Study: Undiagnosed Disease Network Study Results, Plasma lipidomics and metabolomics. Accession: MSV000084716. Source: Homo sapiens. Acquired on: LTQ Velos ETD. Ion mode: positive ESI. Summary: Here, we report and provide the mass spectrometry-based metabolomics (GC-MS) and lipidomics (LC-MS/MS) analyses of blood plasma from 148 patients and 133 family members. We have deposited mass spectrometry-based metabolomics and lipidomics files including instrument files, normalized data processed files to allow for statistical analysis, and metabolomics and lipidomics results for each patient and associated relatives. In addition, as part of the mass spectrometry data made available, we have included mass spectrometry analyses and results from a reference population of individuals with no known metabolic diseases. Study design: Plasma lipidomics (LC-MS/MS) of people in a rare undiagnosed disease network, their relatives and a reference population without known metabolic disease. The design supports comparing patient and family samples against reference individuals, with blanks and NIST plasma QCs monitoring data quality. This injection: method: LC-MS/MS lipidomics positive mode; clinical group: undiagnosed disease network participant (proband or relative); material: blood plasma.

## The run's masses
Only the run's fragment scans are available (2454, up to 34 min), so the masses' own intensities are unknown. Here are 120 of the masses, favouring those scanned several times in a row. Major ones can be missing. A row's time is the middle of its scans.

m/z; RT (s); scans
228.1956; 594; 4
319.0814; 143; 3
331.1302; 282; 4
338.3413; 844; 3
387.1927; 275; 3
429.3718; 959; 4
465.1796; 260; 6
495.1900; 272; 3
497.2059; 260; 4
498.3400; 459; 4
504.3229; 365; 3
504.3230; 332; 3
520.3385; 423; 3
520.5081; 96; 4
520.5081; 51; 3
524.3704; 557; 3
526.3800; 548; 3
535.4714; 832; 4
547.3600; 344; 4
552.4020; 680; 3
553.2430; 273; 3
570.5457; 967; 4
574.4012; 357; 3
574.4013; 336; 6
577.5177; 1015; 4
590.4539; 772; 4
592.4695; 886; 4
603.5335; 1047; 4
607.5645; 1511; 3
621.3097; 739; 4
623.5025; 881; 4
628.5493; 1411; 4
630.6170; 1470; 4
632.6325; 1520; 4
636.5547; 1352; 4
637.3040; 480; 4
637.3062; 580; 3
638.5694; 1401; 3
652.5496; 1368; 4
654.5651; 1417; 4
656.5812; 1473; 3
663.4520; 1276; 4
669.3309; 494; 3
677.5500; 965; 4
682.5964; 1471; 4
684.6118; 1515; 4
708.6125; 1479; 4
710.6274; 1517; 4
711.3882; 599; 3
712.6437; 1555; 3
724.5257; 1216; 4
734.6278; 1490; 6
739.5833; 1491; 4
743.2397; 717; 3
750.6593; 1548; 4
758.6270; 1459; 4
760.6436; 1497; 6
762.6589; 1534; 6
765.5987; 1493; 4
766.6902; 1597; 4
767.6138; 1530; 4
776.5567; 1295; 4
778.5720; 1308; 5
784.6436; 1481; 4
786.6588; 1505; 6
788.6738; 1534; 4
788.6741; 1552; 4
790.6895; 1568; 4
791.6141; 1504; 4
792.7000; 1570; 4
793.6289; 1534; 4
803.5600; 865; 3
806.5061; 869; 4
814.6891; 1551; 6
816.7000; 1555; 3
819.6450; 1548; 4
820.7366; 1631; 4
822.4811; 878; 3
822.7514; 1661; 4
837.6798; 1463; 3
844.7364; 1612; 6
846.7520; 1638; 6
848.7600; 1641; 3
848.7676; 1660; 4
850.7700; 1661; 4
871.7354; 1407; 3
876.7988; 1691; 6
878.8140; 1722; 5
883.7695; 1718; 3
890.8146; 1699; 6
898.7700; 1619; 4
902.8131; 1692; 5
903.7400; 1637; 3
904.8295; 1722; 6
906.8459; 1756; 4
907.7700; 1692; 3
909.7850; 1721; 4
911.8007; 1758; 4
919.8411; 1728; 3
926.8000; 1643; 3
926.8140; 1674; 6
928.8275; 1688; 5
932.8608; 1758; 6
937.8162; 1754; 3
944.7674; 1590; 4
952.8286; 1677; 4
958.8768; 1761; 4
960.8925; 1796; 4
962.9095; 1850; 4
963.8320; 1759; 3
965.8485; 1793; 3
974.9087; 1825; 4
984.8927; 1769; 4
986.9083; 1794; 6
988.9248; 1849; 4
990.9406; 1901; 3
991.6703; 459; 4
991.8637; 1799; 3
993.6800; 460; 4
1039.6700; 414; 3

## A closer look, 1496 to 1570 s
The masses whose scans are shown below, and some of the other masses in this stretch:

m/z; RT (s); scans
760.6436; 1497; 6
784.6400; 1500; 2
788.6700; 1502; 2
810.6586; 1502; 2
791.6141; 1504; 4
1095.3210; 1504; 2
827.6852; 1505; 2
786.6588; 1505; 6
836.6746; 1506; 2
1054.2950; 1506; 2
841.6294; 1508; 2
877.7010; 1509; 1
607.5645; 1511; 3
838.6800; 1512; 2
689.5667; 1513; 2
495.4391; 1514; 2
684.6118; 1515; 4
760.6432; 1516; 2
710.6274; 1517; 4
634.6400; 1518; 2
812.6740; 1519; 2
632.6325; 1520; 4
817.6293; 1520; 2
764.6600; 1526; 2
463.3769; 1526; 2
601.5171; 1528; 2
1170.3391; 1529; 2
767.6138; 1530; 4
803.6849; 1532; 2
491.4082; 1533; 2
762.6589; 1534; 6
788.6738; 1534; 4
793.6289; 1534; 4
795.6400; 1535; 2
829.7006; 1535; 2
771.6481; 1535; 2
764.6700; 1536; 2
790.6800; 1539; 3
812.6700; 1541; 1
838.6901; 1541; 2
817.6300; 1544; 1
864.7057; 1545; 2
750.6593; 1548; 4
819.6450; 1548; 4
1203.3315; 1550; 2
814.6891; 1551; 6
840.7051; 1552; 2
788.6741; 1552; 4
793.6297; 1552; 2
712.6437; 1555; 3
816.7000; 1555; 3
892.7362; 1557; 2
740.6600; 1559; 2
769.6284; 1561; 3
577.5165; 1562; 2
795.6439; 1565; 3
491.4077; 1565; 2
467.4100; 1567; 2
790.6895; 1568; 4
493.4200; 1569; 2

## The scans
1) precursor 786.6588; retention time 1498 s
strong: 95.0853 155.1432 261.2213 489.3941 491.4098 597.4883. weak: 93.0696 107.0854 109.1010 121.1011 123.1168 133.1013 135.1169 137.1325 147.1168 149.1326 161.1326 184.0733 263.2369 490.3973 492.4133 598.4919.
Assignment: triacylglycerol; TG 46:5; C49H84O6; [M+NH4]+.
Annotated peaks: 93.0696 = C7H9+; 95.0853 = C7H11+; 107.0854 = C8H11+; 109.1010 = C8H13+; 121.1011 = C9H13+; 123.1168 = C9H15+; 133.1013 = C10H13+; 135.1169 = C10H15+; 137.1325 = C10H17+; 147.1168 = C11H15+; 149.1326 = C11H17+; 155.1432 = C10H19O+; 161.1326 = C12H17+; 261.2213 = C18H29O+; 263.2369 = C18H31O+; 489.3941 = C31H53O4+; 491.4098 = C31H55O4+; 597.4883 = C39H65O4+ loss of C10H23NO2

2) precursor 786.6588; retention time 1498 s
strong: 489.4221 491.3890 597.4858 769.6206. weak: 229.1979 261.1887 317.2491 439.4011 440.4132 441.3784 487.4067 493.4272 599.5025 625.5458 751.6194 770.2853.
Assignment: Ion formula probably C49H88NO6+.

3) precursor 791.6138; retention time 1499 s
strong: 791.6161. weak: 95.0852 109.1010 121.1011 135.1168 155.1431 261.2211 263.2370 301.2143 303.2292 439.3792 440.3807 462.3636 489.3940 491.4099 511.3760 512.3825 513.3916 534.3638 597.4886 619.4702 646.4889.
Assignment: Comes out with scan 1, and the two masses fit one molecule, C49H84O6, as [M+NH4]+ there and [M+Na]+ here. The ion is then C49H84NaO6+.
Annotated peaks: 95.0852 = C7H11+; 109.1010 = C8H13+; 121.1011 = C9H13+; 135.1168 = C10H15+; 155.1431 = C10H19O+; 261.2211 = C18H29O+; 263.2370 = C18H31O+; 303.2292 = C18H32NaO2+; 439.3792 = C27H51O4+; 489.3940 = C31H53O4+; 491.4099 = C31H55O4+; 597.4886 = C39H65O4+ loss of C10H19NaO2; 619.4702 = C39H64NaO4+ loss of C10H20O2; 791.6161 = precursor

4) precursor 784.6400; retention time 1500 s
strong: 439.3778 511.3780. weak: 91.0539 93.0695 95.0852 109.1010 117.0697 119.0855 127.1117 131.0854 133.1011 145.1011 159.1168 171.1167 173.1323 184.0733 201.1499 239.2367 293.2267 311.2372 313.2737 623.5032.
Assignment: Lipid: TG 46:6 (C49H82O6, [M+NH4]+).
Annotated peaks: 95.0852 = C7H11+; 109.1010 = C8H13+; 119.0855 = C9H11+; 127.1117 = C8H15O+; 131.0854 = C10H11+; 239.2367 = C16H31O+; 293.2267 = C22H29+; 311.2372 = C22H31O+; 313.2737 = C19H37O3+; 439.3778 = C27H51O4+; 511.3780 = C33H51O4+; 623.5032 = C41H67O4+ loss of C8H19NO2

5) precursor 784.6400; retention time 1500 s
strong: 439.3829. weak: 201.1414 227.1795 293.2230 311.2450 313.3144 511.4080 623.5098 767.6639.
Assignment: Ion formula probably C49H86NO6+.

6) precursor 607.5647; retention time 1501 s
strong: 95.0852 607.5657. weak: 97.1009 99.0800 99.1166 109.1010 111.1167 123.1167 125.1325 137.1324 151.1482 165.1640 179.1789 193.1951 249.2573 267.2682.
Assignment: The ion is C39H75O4+. Likely class: Glycerolipids.
Annotated peaks: 95.0852 = C7H11+; 97.1009 = C7H13+; 109.1010 = C8H13+; 111.1167 = C8H15+; 123.1167 = C9H15+; 125.1325 = C9H17+; 137.1324 = C10H17+; 151.1482 = C11H19+; 165.1640 = C12H21+; 249.2573 = C18H33+; 267.2682 = C18H35O+; 607.5657 = precursor

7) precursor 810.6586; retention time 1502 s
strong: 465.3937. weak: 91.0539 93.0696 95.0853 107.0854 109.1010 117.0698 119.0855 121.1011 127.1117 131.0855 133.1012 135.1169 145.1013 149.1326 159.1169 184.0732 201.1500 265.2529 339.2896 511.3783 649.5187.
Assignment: Lipid: TG 48:7 (C51H84O6, [M+NH4]+).
Annotated peaks: 91.0539 = C7H7+; 93.0696 = C7H9+; 95.0853 = C7H11+; 107.0854 = C8H11+; 109.1010 = C8H13+; 117.0698 = C9H9+; 119.0855 = C9H11+; 121.1011 = C9H13+; 127.1117 = C8H15O+; 131.0855 = C10H11+; 133.1012 = C10H13+; 135.1169 = C10H15+; 145.1013 = C11H13+; 149.1326 = C11H17+; 159.1169 = C12H15+; 265.2529 = C18H33O+; 339.2896 = C21H39O3+; 465.3937 = C29H53O4+; 511.3783 = C33H51O4+; 649.5187 = C43H69O4+ loss of C8H19NO2

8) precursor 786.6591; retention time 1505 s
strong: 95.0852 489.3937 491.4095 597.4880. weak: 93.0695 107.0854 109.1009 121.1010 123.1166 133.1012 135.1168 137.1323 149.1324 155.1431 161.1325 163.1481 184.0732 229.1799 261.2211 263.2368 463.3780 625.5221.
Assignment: [M+NH4]+ of TG 46:5, C49H84O6 (rule-based lipid annotation).
Annotated peaks: 93.0695 = C7H9+; 95.0852 = C7H11+; 107.0854 = C8H11+; 109.1009 = C8H13+; 121.1010 = C9H13+; 123.1166 = C9H15+; 133.1012 = C10H13+; 135.1168 = C10H15+; 137.1323 = C10H17+; 149.1324 = C11H17+; 155.1431 = C10H19O+; 161.1325 = C12H17+; 163.1481 = C12H19+; 229.1799 = C13H25O3+; 261.2211 = C18H29O+; 263.2368 = C18H31O+; 463.3780 = C29H51O4+; 489.3937 = C31H53O4+; 491.4095 = C31H55O4+; 597.4880 = C39H65O4+ loss of C10H23NO2

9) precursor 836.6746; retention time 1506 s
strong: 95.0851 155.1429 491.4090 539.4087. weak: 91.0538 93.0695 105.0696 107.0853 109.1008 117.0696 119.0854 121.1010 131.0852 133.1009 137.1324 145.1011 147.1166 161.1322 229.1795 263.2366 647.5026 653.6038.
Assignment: Level 3: TG 50:8 | C53H86O6 | [M+NH4]+. Sum composition; the individual chains are not resolved.
Annotated peaks: 91.0538 = C7H7+; 93.0695 = C7H9+; 95.0851 = C7H11+; 105.0696 = C8H9+; 107.0853 = C8H11+; 109.1008 = C8H13+; 117.0696 = C9H9+; 119.0854 = C9H11+; 121.1010 = C9H13+; 131.0852 = C10H11+; 133.1009 = C10H13+; 137.1324 = C10H17+; 145.1011 = C11H13+; 147.1166 = C11H15+; 155.1429 = C10H19O+; 161.1322 = C12H17+; 229.1795 = C13H25O3+; 263.2366 = C18H31O+; 491.4090 = C31H55O4+; 539.4087 = C35H55O4+; 647.5026 = C43H67O4+ loss of C10H23NO2

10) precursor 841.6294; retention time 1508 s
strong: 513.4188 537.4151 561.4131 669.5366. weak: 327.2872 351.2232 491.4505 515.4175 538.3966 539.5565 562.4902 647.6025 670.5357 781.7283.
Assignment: Appears at about the same time as scan 9, and together they fit one molecule, C53H86O6, as [M+NH4]+ there and [M+Na]+ here. The ion is then C53H86NaO6+.
Annotated peaks: 537.4151 = C32H57O6+; 669.5366 = C50H69+

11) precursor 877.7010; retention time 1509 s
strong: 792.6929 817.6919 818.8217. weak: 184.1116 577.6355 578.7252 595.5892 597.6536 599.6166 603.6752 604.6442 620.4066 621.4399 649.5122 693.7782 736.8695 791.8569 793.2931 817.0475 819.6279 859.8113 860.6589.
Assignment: The ion is C55H93N2O6+. Another ion of the same compound would help confirm this.

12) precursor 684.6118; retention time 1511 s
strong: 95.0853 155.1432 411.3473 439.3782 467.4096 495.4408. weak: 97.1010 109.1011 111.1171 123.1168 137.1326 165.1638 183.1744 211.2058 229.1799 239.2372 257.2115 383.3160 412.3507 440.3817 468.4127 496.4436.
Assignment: Lipid: TG 38:0 (C41H78O6, [M+NH4]+).
Annotated peaks: 95.0853 = C7H11+; 97.1010 = C7H13+; 109.1011 = C8H13+; 123.1168 = C9H15+; 137.1326 = C10H17+; 155.1432 = C10H19O+; 183.1744 = C12H23O+; 239.2372 = C16H31O+; 411.3473 = C25H47O4+; 439.3782 = C27H51O4+; 467.4096 = C29H55O4+; 495.4408 = C31H59O4+ loss of C10H23NO2

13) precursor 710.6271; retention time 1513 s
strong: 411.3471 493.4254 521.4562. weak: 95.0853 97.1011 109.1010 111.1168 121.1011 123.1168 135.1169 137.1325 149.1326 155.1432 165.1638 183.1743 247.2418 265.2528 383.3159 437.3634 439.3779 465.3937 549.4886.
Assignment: triacylglycerol; TG 40:1; C43H80O6; [M+NH4]+.
Annotated peaks: 95.0853 = C7H11+; 97.1011 = C7H13+; 109.1010 = C8H13+; 121.1011 = C9H13+; 135.1169 = C10H15+; 137.1325 = C10H17+; 155.1432 = C10H19O+; 183.1743 = C12H23O+; 247.2418 = C18H31+; 265.2528 = C18H33O+; 411.3471 = C25H47O4+; 439.3779 = C27H51O4+; 465.3937 = C29H53O4+; 493.4254 = C31H57O4+; 521.4562 = C33H61O4+ loss of C10H23NO2

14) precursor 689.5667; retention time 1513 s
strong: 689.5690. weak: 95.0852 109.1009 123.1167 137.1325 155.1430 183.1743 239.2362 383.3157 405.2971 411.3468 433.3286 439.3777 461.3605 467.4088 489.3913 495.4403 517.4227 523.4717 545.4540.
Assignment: Comes out with scan 12, and the two masses fit one molecule, C41H78O6, as [M+NH4]+ there and [M+Na]+ here. The ion is then C41H78NaO6+.
Annotated peaks: 95.0852 = C7H11+; 109.1009 = C8H13+; 137.1325 = C10H17+; 155.1430 = C10H19O+; 183.1743 = C12H23O+; 239.2362 = C16H31O+; 383.3157 = C23H43O4+; 405.2971 = C23H42NaO4+; 411.3468 = C25H47O4+; 433.3286 = C25H46NaO4+; 439.3777 = C27H51O4+; 461.3605 = C27H50NaO4+; 489.3913 = C29H54NaO4+; 517.4227 = C31H58NaO4+ loss of C10H20O2; 545.4540 = C33H62NaO4+ loss of C8H16O2; 689.5690 = precursor

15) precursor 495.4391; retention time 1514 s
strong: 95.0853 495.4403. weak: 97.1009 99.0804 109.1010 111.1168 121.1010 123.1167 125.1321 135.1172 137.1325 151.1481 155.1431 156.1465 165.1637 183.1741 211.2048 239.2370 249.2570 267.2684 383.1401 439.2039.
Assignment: The ion is C31H59O4+. Likely class: Glycerolipids. May be an in-source fragment.
Annotated peaks: 95.0853 = C7H11+; 97.1009 = C7H13+; 109.1010 = C8H13+; 111.1168 = C8H15+; 123.1167 = C9H15+; 137.1325 = C10H17+; 151.1481 = C11H19+; 155.1431 = C10H19O+; 165.1637 = C12H21+; 183.1741 = C12H23O+; 239.2370 = C16H31O+; 267.2684 = C18H35O+; 495.4403 = precursor

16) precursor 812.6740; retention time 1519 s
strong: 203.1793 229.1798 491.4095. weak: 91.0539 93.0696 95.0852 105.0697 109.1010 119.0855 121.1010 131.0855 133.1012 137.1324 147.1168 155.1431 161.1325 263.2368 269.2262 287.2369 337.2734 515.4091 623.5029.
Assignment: Level 3: TG 48:6 | C51H86O6 | [M+NH4]+.
Annotated peaks: 91.0539 = C7H7+; 93.0696 = C7H9+; 95.0852 = C7H11+; 105.0697 = C8H9+; 109.1010 = C8H13+; 119.0855 = C9H11+; 121.1010 = C9H13+; 131.0855 = C10H11+; 133.1012 = C10H13+; 137.1324 = C10H17+; 147.1168 = C11H15+; 155.1431 = C10H19O+; 161.1325 = C12H17+; 203.1793 = C15H23+; 229.1798 = C13H25O3+; 263.2368 = C18H31O+; 269.2262 = C20H29+; 287.2369 = C20H31O+; 337.2734 = C21H37O3+; 491.4095 = C31H55O4+; 515.4091 = C33H55O4+; 623.5029 = C41H67O4+ loss of C10H23NO2

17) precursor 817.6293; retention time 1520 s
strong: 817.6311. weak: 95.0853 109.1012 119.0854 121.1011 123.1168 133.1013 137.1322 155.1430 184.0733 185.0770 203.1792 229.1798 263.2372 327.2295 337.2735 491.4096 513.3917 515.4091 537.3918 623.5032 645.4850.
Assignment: Comes out with scan 16, and the two masses fit one molecule, C51H86O6, as [M+NH4]+ there and [M+Na]+ here. Without that clue: Fragments with one fitting formula: 155.1430 C10H19O+, 133.1013 C10H13+, 123.1168 C9H15+, 121.1011 C9H13+, 119.0854 C9H11+, 109.1012 C8H13+, 95.0853 C7H11+.

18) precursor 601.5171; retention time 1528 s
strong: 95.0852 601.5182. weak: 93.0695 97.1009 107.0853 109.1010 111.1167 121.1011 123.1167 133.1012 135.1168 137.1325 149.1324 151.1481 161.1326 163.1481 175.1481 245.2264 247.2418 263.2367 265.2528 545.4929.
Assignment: Ion formula probably C39H69O4+.
Annotated peaks: 93.0695 = C7H9+; 95.0852 = C7H11+; 97.1009 = C7H13+; 107.0853 = C8H11+; 109.1010 = C8H13+; 111.1167 = C8H15+; 121.1011 = C9H13+; 123.1167 = C9H15+; 133.1012 = C10H13+; 135.1168 = C10H15+; 137.1325 = C10H17+; 149.1324 = C11H17+; 151.1481 = C11H19+; 161.1326 = C12H17+; 163.1481 = C12H19+; 175.1481 = C13H19+; 245.2264 = C18H29+; 247.2418 = C18H31+; 263.2367 = C18H31O+; 265.2528 = C18H33O+; 545.4929 = C36H65O3+ loss of C3H4O; 601.5182 = precursor

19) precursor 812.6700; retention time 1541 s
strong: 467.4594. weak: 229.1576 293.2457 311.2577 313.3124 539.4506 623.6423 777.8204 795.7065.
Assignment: C51H90NO6+; most likely C51H86O6 as [M+NH4]+. No structure assigned. A better scan would help confirm this.
Annotated peaks: 293.2457 = C19H33O2+; 311.2577 = C19H35O3+; 467.4594 = C34H59+

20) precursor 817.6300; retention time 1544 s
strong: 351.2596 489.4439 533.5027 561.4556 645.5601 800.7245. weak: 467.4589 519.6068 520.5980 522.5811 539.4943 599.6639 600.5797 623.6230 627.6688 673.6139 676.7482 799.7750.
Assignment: Ion formula probably C51H86NaO6+. Another ion of the same compound would help confirm this.
Annotated peaks: 673.6139 = C44H81O4+ loss of C7H5NaO2

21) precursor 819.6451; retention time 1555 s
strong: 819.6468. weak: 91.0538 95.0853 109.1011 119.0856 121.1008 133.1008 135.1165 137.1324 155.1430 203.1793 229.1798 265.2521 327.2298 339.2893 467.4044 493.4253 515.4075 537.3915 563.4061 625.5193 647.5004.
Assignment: C51H88NaO6+; most likely C51H88O6 as [M+Na]+. No structure assigned. Likely class: Glycerolipids.
Annotated peaks: 95.0853 = C7H11+; 119.0856 = C9H11+; 121.1008 = C9H13+; 133.1008 = C10H13+; 135.1165 = C10H15+; 137.1324 = C10H17+; 155.1430 = C10H19O+; 203.1793 = C15H23+; 229.1798 = C13H25O3+; 265.2521 = C18H33O+; 339.2893 = C21H39O3+; 493.4253 = C31H57O4+; 563.4061 = C35H56NaO4+; 625.5193 = C41H69O4+ loss of C10H19NaO2; 647.5004 = C41H68NaO4+ loss of C10H20O2; 819.6468 = precursor

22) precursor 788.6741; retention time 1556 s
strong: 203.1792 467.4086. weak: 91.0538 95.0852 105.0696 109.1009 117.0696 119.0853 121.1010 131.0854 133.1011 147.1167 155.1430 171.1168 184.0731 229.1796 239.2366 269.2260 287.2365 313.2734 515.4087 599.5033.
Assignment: Lipid: TG 46:4 (C49H86O6, [M+NH4]+). Sum composition; the individual chains are not resolved.
Annotated peaks: 91.0538 = C7H7+; 95.0852 = C7H11+; 105.0696 = C8H9+; 109.1009 = C8H13+; 117.0696 = C9H9+; 119.0853 = C9H11+; 121.1010 = C9H13+; 131.0854 = C10H11+; 133.1011 = C10H13+; 147.1167 = C11H15+; 155.1430 = C10H19O+; 171.1168 = C13H15+; 203.1792 = C15H23+; 229.1796 = C13H25O3+; 239.2366 = C16H31O+; 269.2260 = C20H29+; 287.2365 = C20H31O+; 313.2734 = C19H37O3+; 467.4086 = C29H55O4+; 515.4087 = C33H55O4+; 599.5033 = C39H67O4+ loss of C10H23NO2

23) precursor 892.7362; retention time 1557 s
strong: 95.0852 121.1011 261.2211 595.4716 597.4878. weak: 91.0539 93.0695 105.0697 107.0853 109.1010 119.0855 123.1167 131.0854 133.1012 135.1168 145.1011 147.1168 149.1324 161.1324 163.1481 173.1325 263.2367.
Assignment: triacylglycerol; TG 54:8; C57H94O6; [M+NH4]+.
Annotated peaks: 91.0539 = C7H7+; 93.0695 = C7H9+; 95.0852 = C7H11+; 105.0697 = C8H9+; 107.0853 = C8H11+; 109.1010 = C8H13+; 119.0855 = C9H11+; 121.1011 = C9H13+; 123.1167 = C9H15+; 131.0854 = C10H11+; 133.1012 = C10H13+; 135.1168 = C10H15+; 145.1011 = C11H13+; 147.1168 = C11H15+; 149.1324 = C11H17+; 161.1324 = C12H17+; 163.1481 = C12H19+; 173.1325 = C13H17+; 261.2211 = C18H29O+; 263.2367 = C18H31O+; 595.4716 = C39H63O4+; 597.4878 = C39H65O4+

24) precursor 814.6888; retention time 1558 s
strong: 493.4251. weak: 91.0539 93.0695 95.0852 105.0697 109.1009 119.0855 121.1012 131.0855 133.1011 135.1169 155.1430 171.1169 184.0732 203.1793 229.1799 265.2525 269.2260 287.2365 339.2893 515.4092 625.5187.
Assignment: Comes out with scan 21, and the two masses fit one molecule, C51H88O6, as [M+Na]+ there and [M+NH4]+ here. [M+NH4]+ of TG 48:5, C51H88O6 (rule-based lipid annotation). Sum composition; the individual chains are not resolved.
Annotated peaks: 91.0539 = C7H7+; 93.0695 = C7H9+; 95.0852 = C7H11+; 105.0697 = C8H9+; 109.1009 = C8H13+; 119.0855 = C9H11+; 121.1012 = C9H13+; 131.0855 = C10H11+; 133.1011 = C10H13+; 135.1169 = C10H15+; 155.1430 = C10H19O+; 171.1169 = C13H15+; 203.1793 = C15H23+; 229.1799 = C13H25O3+; 265.2525 = C18H33O+; 269.2260 = C20H29+; 287.2365 = C20H31O+; 339.2893 = C21H39O3+; 493.4251 = C31H57O4+; 515.4092 = C33H55O4+; 625.5187 = C41H69O4+ loss of C10H23NO2

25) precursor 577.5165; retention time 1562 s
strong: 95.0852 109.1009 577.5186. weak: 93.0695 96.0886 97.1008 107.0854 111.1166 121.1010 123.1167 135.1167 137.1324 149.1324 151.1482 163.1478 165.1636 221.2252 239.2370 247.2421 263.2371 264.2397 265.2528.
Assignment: The ion is C37H69O4+. Likely class: Glycerolipids.
Annotated peaks: 93.0695 = C7H9+; 95.0852 = C7H11+; 97.1008 = C7H13+; 107.0854 = C8H11+; 109.1009 = C8H13+; 111.1166 = C8H15+; 121.1010 = C9H13+; 123.1167 = C9H15+; 135.1167 = C10H15+; 137.1324 = C10H17+; 149.1324 = C11H17+; 151.1482 = C11H19+; 163.1478 = C12H19+; 165.1636 = C12H21+; 221.2252 = C16H29+; 239.2370 = C16H31O+; 247.2421 = C18H31+; 263.2371 = C18H31O+; 265.2528 = C18H33O+; 577.5186 = precursor

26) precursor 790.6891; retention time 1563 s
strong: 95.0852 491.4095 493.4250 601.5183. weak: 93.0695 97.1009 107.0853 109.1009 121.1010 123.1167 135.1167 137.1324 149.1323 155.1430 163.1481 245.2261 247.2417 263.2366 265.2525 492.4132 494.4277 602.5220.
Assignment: Level 3: TG 46:3 | C49H88O6 | [M+NH4]+.
Annotated peaks: 93.0695 = C7H9+; 95.0852 = C7H11+; 97.1009 = C7H13+; 107.0853 = C8H11+; 109.1009 = C8H13+; 121.1010 = C9H13+; 123.1167 = C9H15+; 135.1167 = C10H15+; 137.1324 = C10H17+; 149.1323 = C11H17+; 155.1430 = C10H19O+; 163.1481 = C12H19+; 245.2261 = C18H29+; 247.2417 = C18H31+; 263.2366 = C18H31O+; 265.2525 = C18H33O+; 491.4095 = C31H55O4+; 493.4250 = C31H57O4+; 601.5183 = C39H69O4+ loss of C10H23NO2

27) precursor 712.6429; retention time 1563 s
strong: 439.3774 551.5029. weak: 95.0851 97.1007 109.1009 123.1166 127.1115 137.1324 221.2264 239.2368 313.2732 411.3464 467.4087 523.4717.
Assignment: Level 3: TG 40:0 | C43H82O6 | [M+NH4]+.
Annotated peaks: 95.0851 = C7H11+; 109.1009 = C8H13+; 123.1166 = C9H15+; 127.1115 = C8H15O+; 239.2368 = C16H31O+; 439.3774 = C27H51O4+; 467.4087 = C29H55O4+; 523.4717 = C33H63O4+ loss of C10H23NO2; 551.5029 = C35H67O4+ loss of C8H19NO2

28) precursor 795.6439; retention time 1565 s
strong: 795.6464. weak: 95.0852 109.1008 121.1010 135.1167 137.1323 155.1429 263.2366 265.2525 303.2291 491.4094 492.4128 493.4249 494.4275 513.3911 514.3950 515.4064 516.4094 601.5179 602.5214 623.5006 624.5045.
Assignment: Comes out with scan 26, and the two masses fit one molecule, C49H88O6, as [M+NH4]+ there and [M+Na]+ here. So this ion is probably C49H88NaO6+.
Annotated peaks: 95.0852 = C7H11+; 109.1008 = C8H13+; 121.1010 = C9H13+; 135.1167 = C10H15+; 137.1323 = C10H17+; 155.1429 = C10H19O+; 263.2366 = C18H31O+; 265.2525 = C18H33O+; 303.2291 = C18H32NaO2+; 491.4094 = C31H55O4+; 493.4249 = C31H57O4+; 623.5006 = C39H68NaO4+ loss of C10H20O2; 795.6464 = precursor

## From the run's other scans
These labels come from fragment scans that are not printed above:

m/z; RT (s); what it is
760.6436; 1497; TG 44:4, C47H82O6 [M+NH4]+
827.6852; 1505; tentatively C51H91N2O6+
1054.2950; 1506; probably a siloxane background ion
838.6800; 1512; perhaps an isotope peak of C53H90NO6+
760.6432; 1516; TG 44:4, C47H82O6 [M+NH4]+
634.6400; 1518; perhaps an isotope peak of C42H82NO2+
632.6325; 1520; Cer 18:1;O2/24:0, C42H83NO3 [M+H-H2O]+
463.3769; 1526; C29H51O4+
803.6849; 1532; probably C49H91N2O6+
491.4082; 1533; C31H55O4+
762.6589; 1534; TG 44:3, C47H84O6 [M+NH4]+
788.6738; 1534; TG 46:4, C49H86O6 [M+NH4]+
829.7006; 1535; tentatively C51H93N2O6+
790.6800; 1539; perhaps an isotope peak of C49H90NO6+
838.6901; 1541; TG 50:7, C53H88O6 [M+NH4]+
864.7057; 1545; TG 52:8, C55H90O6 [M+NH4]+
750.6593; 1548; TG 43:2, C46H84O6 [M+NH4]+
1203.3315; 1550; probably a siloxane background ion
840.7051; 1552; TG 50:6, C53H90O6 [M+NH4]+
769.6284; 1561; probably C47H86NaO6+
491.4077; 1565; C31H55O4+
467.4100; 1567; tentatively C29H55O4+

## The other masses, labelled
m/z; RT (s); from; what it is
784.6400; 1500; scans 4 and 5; TG 46:6, C49H82O6 [M+NH4]+
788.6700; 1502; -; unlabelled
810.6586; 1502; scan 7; TG 48:7, C51H84O6 [M+NH4]+
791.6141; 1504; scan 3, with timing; probably [M+Na]+ of the molecule that gives 786.6588 (TG 46:5)
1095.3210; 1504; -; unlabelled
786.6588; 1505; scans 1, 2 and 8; TG 46:5, C49H84O6 [M+NH4]+
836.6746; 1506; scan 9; TG 50:8, C53H86O6 [M+NH4]+
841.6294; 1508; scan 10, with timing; probably [M+Na]+ of the molecule that gives 836.6746 (TG 50:8)
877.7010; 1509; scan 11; probably C55H93N2O6+
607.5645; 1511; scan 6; C39H75O4+
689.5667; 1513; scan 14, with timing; probably [M+Na]+ of the molecule that gives 684.6118 (TG 38:0)
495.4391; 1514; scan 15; C31H59O4+
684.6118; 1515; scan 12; TG 38:0, C41H78O6 [M+NH4]+
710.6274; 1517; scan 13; TG 40:1, C43H80O6 [M+NH4]+
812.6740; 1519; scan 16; TG 48:6, C51H86O6 [M+NH4]+
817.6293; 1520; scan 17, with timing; probably [M+Na]+ of the molecule that gives 812.6740 (TG 48:6)
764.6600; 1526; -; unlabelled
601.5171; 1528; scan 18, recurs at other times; tentatively C39H69O4+ (perhaps background, or a peak's tail)
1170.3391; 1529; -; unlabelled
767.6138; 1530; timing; probably [M+Na]+ of the molecule that gives 762.6589 (TG 44:3)
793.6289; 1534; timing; probably [M+Na]+ of the molecule that gives 788.6738 (TG 46:4)
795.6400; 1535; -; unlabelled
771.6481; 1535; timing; probably [M+H]+ of the molecule that gives 788.6738 (TG 46:4)
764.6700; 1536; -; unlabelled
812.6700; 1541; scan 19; probably C51H86O6 [M+NH4]+
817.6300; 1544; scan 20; tentatively C51H86NaO6+
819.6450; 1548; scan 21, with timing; probably [M+Na]+ of the molecule that gives 814.6891 (TG 48:5)
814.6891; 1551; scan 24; TG 48:5, C51H88O6 [M+NH4]+
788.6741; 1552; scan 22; TG 46:4, C49H86O6 [M+NH4]+
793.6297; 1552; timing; probably [M+Na]+ of the molecule that gives 788.6741 (TG 46:4)
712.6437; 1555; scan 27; TG 40:0, C43H82O6 [M+NH4]+
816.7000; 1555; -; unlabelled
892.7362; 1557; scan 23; TG 54:8, C57H94O6 [M+NH4]+
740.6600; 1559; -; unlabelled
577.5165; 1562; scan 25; C37H69O4+
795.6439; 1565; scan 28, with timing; probably [M+Na]+ of the molecule that gives 790.6895 (TG 46:3)
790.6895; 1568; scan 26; TG 46:3, C49H88O6 [M+NH4]+
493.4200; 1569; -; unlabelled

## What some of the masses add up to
- At 1505 s, 2 masses probably come from one molecule, TG 46:5 (C49H84O6): 786.6588 [M+NH4]+ and 791.6141 [M+Na]+.
- At 1506 s, 2 masses probably come from one molecule, TG 50:8 (C53H86O6): 836.6746 [M+NH4]+ and 841.6294 [M+Na]+.
- At 1515 s, 2 masses probably come from one molecule, TG 38:0 (C41H78O6): 684.6118 [M+NH4]+ and 689.5667 [M+Na]+.
- At 1519 s, 2 masses probably come from one molecule, TG 48:6 (C51H86O6): 812.6740 [M+NH4]+ and 817.6293 [M+Na]+.
- At 1534 s, 2 masses probably come from one molecule, TG 44:3 (C47H84O6): 762.6589 [M+NH4]+ and 767.6138 [M+Na]+.
- At 1534 s, 3 masses probably come from one molecule, TG 46:4 (C49H86O6): 788.6738 [M+NH4]+, 771.6481 [M+H]+ and 793.6289 [M+Na]+.
- At 1551 s, 2 masses probably come from one molecule, TG 48:5 (C51H88O6): 814.6891 [M+NH4]+ and 819.6450 [M+Na]+.
- At 1552 s, 2 masses probably come from one molecule, TG 46:4 (C49H86O6): 788.6741 [M+NH4]+ and 793.6297 [M+Na]+.
- At 1568 s, 2 masses probably come from one molecule, TG 46:3 (C49H88O6): 790.6895 [M+NH4]+ and 795.6439 [M+Na]+.